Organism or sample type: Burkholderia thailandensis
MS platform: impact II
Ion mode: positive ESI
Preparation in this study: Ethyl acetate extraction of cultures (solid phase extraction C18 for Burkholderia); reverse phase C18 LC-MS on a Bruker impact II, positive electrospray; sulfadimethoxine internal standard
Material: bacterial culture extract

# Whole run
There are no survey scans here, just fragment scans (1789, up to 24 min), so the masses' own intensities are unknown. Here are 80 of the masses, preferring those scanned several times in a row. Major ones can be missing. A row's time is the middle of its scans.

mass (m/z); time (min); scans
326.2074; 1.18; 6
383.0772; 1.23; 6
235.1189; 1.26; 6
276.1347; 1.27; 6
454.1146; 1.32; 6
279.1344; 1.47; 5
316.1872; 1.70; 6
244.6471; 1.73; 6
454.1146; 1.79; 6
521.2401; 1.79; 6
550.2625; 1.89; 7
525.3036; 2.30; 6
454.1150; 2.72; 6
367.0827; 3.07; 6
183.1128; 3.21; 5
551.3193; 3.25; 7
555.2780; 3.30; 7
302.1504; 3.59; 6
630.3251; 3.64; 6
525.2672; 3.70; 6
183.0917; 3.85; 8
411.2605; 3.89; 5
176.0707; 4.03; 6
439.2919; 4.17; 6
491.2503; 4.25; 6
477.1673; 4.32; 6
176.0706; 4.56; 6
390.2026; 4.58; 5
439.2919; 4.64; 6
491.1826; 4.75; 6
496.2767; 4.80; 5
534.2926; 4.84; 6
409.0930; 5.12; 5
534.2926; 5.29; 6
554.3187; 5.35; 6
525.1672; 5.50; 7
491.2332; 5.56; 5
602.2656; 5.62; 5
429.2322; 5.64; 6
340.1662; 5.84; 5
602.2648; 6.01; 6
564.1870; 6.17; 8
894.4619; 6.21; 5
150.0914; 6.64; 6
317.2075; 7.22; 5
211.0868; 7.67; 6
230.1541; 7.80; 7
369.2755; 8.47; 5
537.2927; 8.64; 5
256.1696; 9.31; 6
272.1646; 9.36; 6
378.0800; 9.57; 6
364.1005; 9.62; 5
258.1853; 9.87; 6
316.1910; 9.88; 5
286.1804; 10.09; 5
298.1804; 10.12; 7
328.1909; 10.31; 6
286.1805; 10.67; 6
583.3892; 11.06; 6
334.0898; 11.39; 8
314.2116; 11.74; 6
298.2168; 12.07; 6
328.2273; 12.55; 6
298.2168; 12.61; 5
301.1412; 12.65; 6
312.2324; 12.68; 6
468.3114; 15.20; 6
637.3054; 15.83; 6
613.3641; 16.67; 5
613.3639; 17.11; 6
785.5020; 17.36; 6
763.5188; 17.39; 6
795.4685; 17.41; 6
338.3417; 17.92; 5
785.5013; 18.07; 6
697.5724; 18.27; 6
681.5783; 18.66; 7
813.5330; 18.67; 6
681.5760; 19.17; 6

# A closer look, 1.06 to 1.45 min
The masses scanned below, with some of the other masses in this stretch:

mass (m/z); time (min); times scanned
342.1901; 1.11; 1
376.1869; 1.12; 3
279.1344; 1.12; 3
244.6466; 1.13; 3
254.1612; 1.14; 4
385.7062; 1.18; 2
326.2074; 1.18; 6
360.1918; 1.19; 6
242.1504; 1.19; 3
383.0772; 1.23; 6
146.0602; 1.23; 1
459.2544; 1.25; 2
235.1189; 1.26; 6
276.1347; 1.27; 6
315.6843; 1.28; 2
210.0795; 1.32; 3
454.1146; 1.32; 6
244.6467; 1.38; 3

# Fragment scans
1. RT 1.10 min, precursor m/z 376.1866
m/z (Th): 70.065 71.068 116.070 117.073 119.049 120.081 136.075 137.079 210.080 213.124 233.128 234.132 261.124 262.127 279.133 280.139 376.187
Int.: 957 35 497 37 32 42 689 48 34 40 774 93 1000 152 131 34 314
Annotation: C19H26N3O5+; most likely C19H25N3O5 as [M+H]+. No structure assigned. Estimated probability 1.00.
Annotated peaks: m/z 376.187 C19H26N3O5+ precursor | m/z 279.133 C14H19N2O4+ (loss of C5H7NO) | m/z 261.124 C14H17N2O3+ | m/z 233.128 C13H17N2O2+ | m/z 136.075 C8H10NO+ | m/z 120.081 C8H10N+ | m/z 116.070 C5H10NO2+ | m/z 70.065 C4H8N+
Possible structures for C19H25N3O5 [M+H]+ (probability): Pro-Tyr-Pro, O=C(NC(Cc1ccc(O)cc1)C(=O)N1CCCC1C(=O)O)C1CCCN1 (0.46) | Tyr-Pro-Pro, NC(Cc1ccc(O)cc1)C(=O)N1CCCC1C(=O)N1CCCC1C(=O)O (0.06) | something else (0.48)

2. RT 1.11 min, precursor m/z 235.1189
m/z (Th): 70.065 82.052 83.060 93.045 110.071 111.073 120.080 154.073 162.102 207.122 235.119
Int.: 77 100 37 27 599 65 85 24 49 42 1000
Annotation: Cyclo(his-pro), C11H14N4O2, [M+H]+, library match (level 2). SMILES O=C1NC(Cc2cnc[nH]2)C(=O)N2CCCC12.
Annotated peaks: m/z 235.119 C11H15N4O2+ precursor | m/z 162.102 C9H12N3+ (loss of C2H3NO2) | m/z 110.071 C5H8N3+ | m/z 93.045 C5H5N2+ | m/z 83.060 C4H7N2+ | m/z 70.065 C4H8N+

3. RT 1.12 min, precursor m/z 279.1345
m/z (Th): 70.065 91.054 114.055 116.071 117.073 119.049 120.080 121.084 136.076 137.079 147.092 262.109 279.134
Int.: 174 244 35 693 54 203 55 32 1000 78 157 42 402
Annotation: [M+H]+ of tyrosyl-proline (C14H18N2O4); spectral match. NC(Cc1ccc(O)cc1)C(=O)N1CCCC1C(=O)O Stereochemistry is not determined.
Annotated peaks: m/z 279.134 C14H19N2O4+ precursor | m/z 147.092 C9H11N2+ | m/z 136.076 C8H10NO+ tyrosine immonium | m/z 119.049 C8H7O+ | m/z 116.071 C5H10NO2+ from *N1CCCC1C(=O)O | m/z 114.055 C5H8NO2+ from *N1CCCC1C(=O)O | m/z 91.054 C7H7+ benzyl/tropylium | m/z 70.065 C4H8N+ pyrrolinium (proline/pyrrolidine immonium)

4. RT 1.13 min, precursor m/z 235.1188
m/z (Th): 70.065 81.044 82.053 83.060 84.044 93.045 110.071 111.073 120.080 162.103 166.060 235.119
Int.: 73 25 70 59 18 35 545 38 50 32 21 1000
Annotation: Neutral formula C11H14N4O2 ([M+H]+); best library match Cyclo(his-pro), SMILES O=C1NC(Cc2cnc[nH]2)C(=O)N2CCCC12. Isomers are not excluded.
Annotated peaks: m/z 235.119 C11H15N4O2+ precursor | m/z 166.060 C7H8N3O2+ (loss of C4H7N) | m/z 162.103 C9H12N3+ (loss of C2H3NO2) | m/z 110.071 C5H8N3+ | m/z 93.045 C5H5N2+ | m/z 83.060 C4H7N2+ | m/z 81.044 C4H5N2+ | m/z 70.065 C4H8N+

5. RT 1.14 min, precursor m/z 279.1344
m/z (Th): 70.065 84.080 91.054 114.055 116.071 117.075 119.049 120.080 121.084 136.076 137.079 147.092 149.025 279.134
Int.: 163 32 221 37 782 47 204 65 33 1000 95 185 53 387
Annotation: Putatively tyrosyl-proline (C14H18N2O4, [M+H]+): NC(Cc1ccc(O)cc1)C(=O)N1CCCC1C(=O)O.
Annotated peaks: m/z 279.134 C14H19N2O4+ precursor | m/z 147.092 C9H11N2+ | m/z 136.076 C8H10NO+ tyrosine immonium | m/z 119.049 C8H7O+ | m/z 116.071 C5H10NO2+ from *N1CCCC1C(=O)O | m/z 114.055 C5H8NO2+ from *N1CCCC1C(=O)O | m/z 91.054 C7H7+ benzyl/tropylium | m/z 70.065 C4H8N+ pyrrolinium (proline/pyrrolidine immonium)

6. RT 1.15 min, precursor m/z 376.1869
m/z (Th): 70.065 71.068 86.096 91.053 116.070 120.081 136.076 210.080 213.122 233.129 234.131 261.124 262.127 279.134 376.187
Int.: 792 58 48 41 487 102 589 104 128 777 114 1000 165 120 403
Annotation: C19H26N3O5+; most likely C19H25N3O5 as [M+H]+. No structure assigned. Estimated probability 1.00.
Annotated peaks: m/z 376.187 C19H26N3O5+ precursor | m/z 279.134 C14H19N2O4+ (loss of C5H7NO) | m/z 261.124 C14H17N2O3+ | m/z 233.129 C13H17N2O2+ | m/z 213.122 C10H17N2O3+ | m/z 136.076 C8H10NO+ | m/z 120.081 C8H10N+ | m/z 116.070 C5H10NO2+ | m/z 91.053 C7H7+ | m/z 86.096 C5H12N+ | m/z 70.065 C4H8N+
Possible structures for C19H25N3O5 [M+H]+ (probability): Pro-Tyr-Pro, O=C(NC(Cc1ccc(O)cc1)C(=O)N1CCCC1C(=O)O)C1CCCN1 (0.46) | Tyr-Pro-Pro, NC(Cc1ccc(O)cc1)C(=O)N1CCCC1C(=O)N1CCCC1C(=O)O (0.06) | something else (0.48)

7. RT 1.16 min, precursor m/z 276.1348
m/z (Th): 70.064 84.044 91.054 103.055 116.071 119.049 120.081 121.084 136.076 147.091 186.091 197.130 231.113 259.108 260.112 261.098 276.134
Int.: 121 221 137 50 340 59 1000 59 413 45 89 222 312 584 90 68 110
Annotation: Ion C14H18N3O3+; neutral C14H17N3O3, RDBE 8; structure open.
Annotated peaks: m/z 276.134 C14H18N3O3+ precursor | m/z 259.108 C14H15N2O3+ (loss of NH3) | m/z 231.113 C13H15N2O2+ (loss of CH3NO) | m/z 186.091 C12H12NO+ (loss of C2H6N2O2) | m/z 147.091 C9H11N2+ | m/z 136.076 C8H10NO+ | m/z 120.081 C8H10N+ | m/z 119.049 C8H7O+ | m/z 116.071 C5H10NO2+ | m/z 103.055 C8H7+ | m/z 91.054 C7H7+ | m/z 84.044 C4H6NO+ | m/z 70.064 C4H8N+

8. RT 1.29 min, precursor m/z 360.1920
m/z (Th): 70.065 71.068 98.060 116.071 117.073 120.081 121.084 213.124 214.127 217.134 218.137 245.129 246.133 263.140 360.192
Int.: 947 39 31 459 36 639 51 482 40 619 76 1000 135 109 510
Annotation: The ion is C19H26N3O4+. Estimated probability 1.00.
Annotated peaks: m/z 360.192 C19H26N3O4+ precursor | m/z 263.140 C14H19N2O3+ (loss of C5H7NO) | m/z 245.129 C14H17N2O2+ | m/z 217.134 C13H17N2O+ | m/z 213.124 C10H17N2O3+ | m/z 120.081 C8H10N+ | m/z 116.071 C5H10NO2+ | m/z 70.065 C4H8N+

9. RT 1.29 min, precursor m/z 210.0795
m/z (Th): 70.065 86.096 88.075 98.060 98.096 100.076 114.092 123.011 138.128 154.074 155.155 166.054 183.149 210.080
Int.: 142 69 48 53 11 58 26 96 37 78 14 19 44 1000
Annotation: Best structure, with high confidence: 3[N-Morpholino]propane sulfonic acid, O=S(=O)(O)CCCN1CCOCC1 (C7H15NO4S, [M+H]+). Estimated probability 0.93.
Annotated peaks: m/z 210.080 C7H16NO4S+ precursor | m/z 123.011 C3H7O3S+ (loss of C4H9NO) | m/z 114.092 C6H12NO+ from *CCN1CCOCC1 | m/z 100.076 C5H10NO+ methylene-morpholinium | m/z 98.096 C6H12N+ | m/z 98.060 C5H8NO+ | m/z 88.075 C4H10NO+ from *N1CCOCC1 | m/z 86.096 C5H12N+ | m/z 70.065 C4H8N+
Possible structures for C7H15NO4S [M+H]+ (probability): 3[N-Morpholino]propane sulfonic acid, O=S(=O)(O)CCCN1CCOCC1 (0.93) | something else (0.07)

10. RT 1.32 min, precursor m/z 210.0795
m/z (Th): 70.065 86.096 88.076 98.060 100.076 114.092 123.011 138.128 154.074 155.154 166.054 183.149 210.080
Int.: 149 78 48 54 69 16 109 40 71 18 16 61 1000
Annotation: Best structure, with high confidence: 3[N-Morpholino]propane sulfonic acid, O=S(=O)(O)CCCN1CCOCC1 (C7H15NO4S, [M+H]+). Estimated probability 0.93.
Annotated peaks: m/z 210.080 C7H16NO4S+ precursor | m/z 166.054 C5H12NO3S+ (loss of C2H4O) | m/z 123.011 C3H7O3S+ (loss of C4H9NO) | m/z 114.092 C6H12NO+ from *CCN1CCOCC1 | m/z 100.076 C5H10NO+ methylene-morpholinium | m/z 98.060 C5H8NO+ | m/z 88.076 C4H10NO+ from *N1CCOCC1 | m/z 86.096 C5H12N+ | m/z 70.065 C4H8N+
Possible structures for C7H15NO4S [M+H]+ (probability): 3[N-Morpholino]propane sulfonic acid, O=S(=O)(O)CCCN1CCOCC1 (0.93) | something else (0.07)

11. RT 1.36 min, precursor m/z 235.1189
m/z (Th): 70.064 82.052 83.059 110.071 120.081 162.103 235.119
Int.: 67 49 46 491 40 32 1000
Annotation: Putatively Cyclo(his-pro) (C11H14N4O2, [M+H]+): C12CCCN1C(=O)C(Cc1cnc[nH]1)NC2=O No standard was run, so an isomer is possible.
Annotated peaks: m/z 235.119 C11H15N4O2+ precursor | m/z 110.071 C5H8N3+ | m/z 70.064 C4H8N+

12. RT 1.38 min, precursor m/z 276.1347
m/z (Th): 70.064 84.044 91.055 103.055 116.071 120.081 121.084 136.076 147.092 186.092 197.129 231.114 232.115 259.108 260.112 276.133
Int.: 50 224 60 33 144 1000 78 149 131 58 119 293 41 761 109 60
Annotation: The ion is C14H18N3O3+. Estimated probability 1.00.
Annotated peaks: m/z 276.133 C14H18N3O3+ precursor | m/z 259.108 C14H15N2O3+ (loss of NH3) | m/z 186.092 C12H12NO+ (loss of C2H6N2O2) | m/z 147.092 C9H11N2+ | m/z 136.076 C8H10NO+ | m/z 120.081 C8H10N+ | m/z 116.071 C5H10NO2+ | m/z 91.055 C7H7+ | m/z 84.044 C4H6NO+ | m/z 70.064 C4H8N+

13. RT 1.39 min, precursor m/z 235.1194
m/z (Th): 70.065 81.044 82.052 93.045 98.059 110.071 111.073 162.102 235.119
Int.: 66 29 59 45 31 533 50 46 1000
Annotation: [M+H]+, C11H14N4O2, O=C1NC(Cc2cnc[nH]2)C(=O)N2CCCC12, Cyclo(his-pro) [level 2].
Annotated peaks: m/z 235.119 C11H15N4O2+ precursor | m/z 162.102 C9H12N3+ (loss of C2H3NO2) | m/z 110.071 C5H8N3+ histidine immonium | m/z 98.059 C5H8NO+ | m/z 93.045 C5H5N2+ | m/z 70.065 C4H8N+ pyrrolinium (proline/pyrrolidine immonium)

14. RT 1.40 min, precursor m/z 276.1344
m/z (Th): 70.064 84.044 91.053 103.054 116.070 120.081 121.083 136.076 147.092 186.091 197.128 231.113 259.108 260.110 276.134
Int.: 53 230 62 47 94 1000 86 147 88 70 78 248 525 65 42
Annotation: The ion is C14H18N3O3+. Estimated probability 1.00.
Annotated peaks: m/z 276.134 C14H18N3O3+ precursor | m/z 259.108 C14H15N2O3+ (loss of NH3) | m/z 231.113 C13H15N2O2+ (loss of CH3NO) | m/z 186.091 C12H12NO+ (loss of C2H6N2O2) | m/z 147.092 C9H11N2+ | m/z 136.076 C8H10NO+ | m/z 120.081 C8H10N+ | m/z 116.070 C5H10NO2+ | m/z 103.054 C8H7+ | m/z 91.053 C7H7+ | m/z 84.044 C4H6NO+ | m/z 70.064 C4H8N+

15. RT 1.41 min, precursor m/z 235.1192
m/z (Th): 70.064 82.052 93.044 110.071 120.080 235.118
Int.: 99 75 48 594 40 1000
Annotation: Best structure, with high confidence: Cyclo(his-pro), O=C1C(Cc2cnc[nH]2)N=C(O)C2CCCN12 (C11H14N4O2, [M+H]+). Estimated probability 0.96.
Annotated peaks: m/z 235.118 C11H15N4O2+ precursor | m/z 120.080 C8H10N+ | m/z 110.071 C5H8N3+ histidine immonium | m/z 93.044 C5H5N2+ | m/z 70.064 C4H8N+ pyrrolinium (proline/pyrrolidine immonium)
Possible structures for C11H14N4O2 [M+H]+ (probability): Cyclo(his-pro), O=C1C(Cc2cnc[nH]2)N=C(O)C2CCCN12 (0.96) | something else (0.04)

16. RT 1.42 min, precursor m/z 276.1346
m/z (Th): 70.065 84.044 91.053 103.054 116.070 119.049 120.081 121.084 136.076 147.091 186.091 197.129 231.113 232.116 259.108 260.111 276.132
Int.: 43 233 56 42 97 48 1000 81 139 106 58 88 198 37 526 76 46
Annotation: The ion is C14H18N3O3+. Estimated probability 1.00.
Annotated peaks: m/z 276.132 C14H18N3O3+ precursor | m/z 259.108 C14H15N2O3+ (loss of NH3) | m/z 231.113 C13H15N2O2+ (loss of CH3NO) | m/z 186.091 C12H12NO+ (loss of C2H6N2O2) | m/z 147.091 C9H11N2+ | m/z 136.076 C8H10NO+ | m/z 120.081 C8H10N+ | m/z 119.049 C8H7O+ | m/z 116.070 C5H10NO2+ | m/z 103.054 C8H7+ | m/z 91.053 C7H7+ | m/z 84.044 C4H6NO+ | m/z 70.065 C4H8N+

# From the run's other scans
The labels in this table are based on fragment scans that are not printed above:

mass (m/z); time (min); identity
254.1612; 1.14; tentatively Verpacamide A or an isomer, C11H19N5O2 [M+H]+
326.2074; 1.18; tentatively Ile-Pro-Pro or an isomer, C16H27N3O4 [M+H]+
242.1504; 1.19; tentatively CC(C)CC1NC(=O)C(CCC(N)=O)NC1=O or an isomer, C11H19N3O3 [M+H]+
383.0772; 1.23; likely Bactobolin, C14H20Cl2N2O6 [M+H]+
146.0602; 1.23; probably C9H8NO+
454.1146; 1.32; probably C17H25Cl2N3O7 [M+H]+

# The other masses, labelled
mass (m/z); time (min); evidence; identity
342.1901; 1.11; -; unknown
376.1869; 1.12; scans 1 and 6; probably C19H25N3O5 [M+H]+
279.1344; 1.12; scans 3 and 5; putatively tyrosyl-proline, C14H18N2O4 [M+H]+
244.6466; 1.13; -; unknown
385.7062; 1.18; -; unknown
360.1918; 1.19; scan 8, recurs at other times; C19H26N3O4+ (perhaps background, or a peak's tail)
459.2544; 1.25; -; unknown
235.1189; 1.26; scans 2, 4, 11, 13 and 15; putatively Cyclo(his-pro), C11H14N4O2 [M+H]+
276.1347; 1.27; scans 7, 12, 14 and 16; C14H18N3O3+
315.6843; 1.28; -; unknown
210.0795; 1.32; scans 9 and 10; 3[N-Morpholino]propane sulfonic acid, C7H15NO4S [M+H]+, usually a lab contaminant
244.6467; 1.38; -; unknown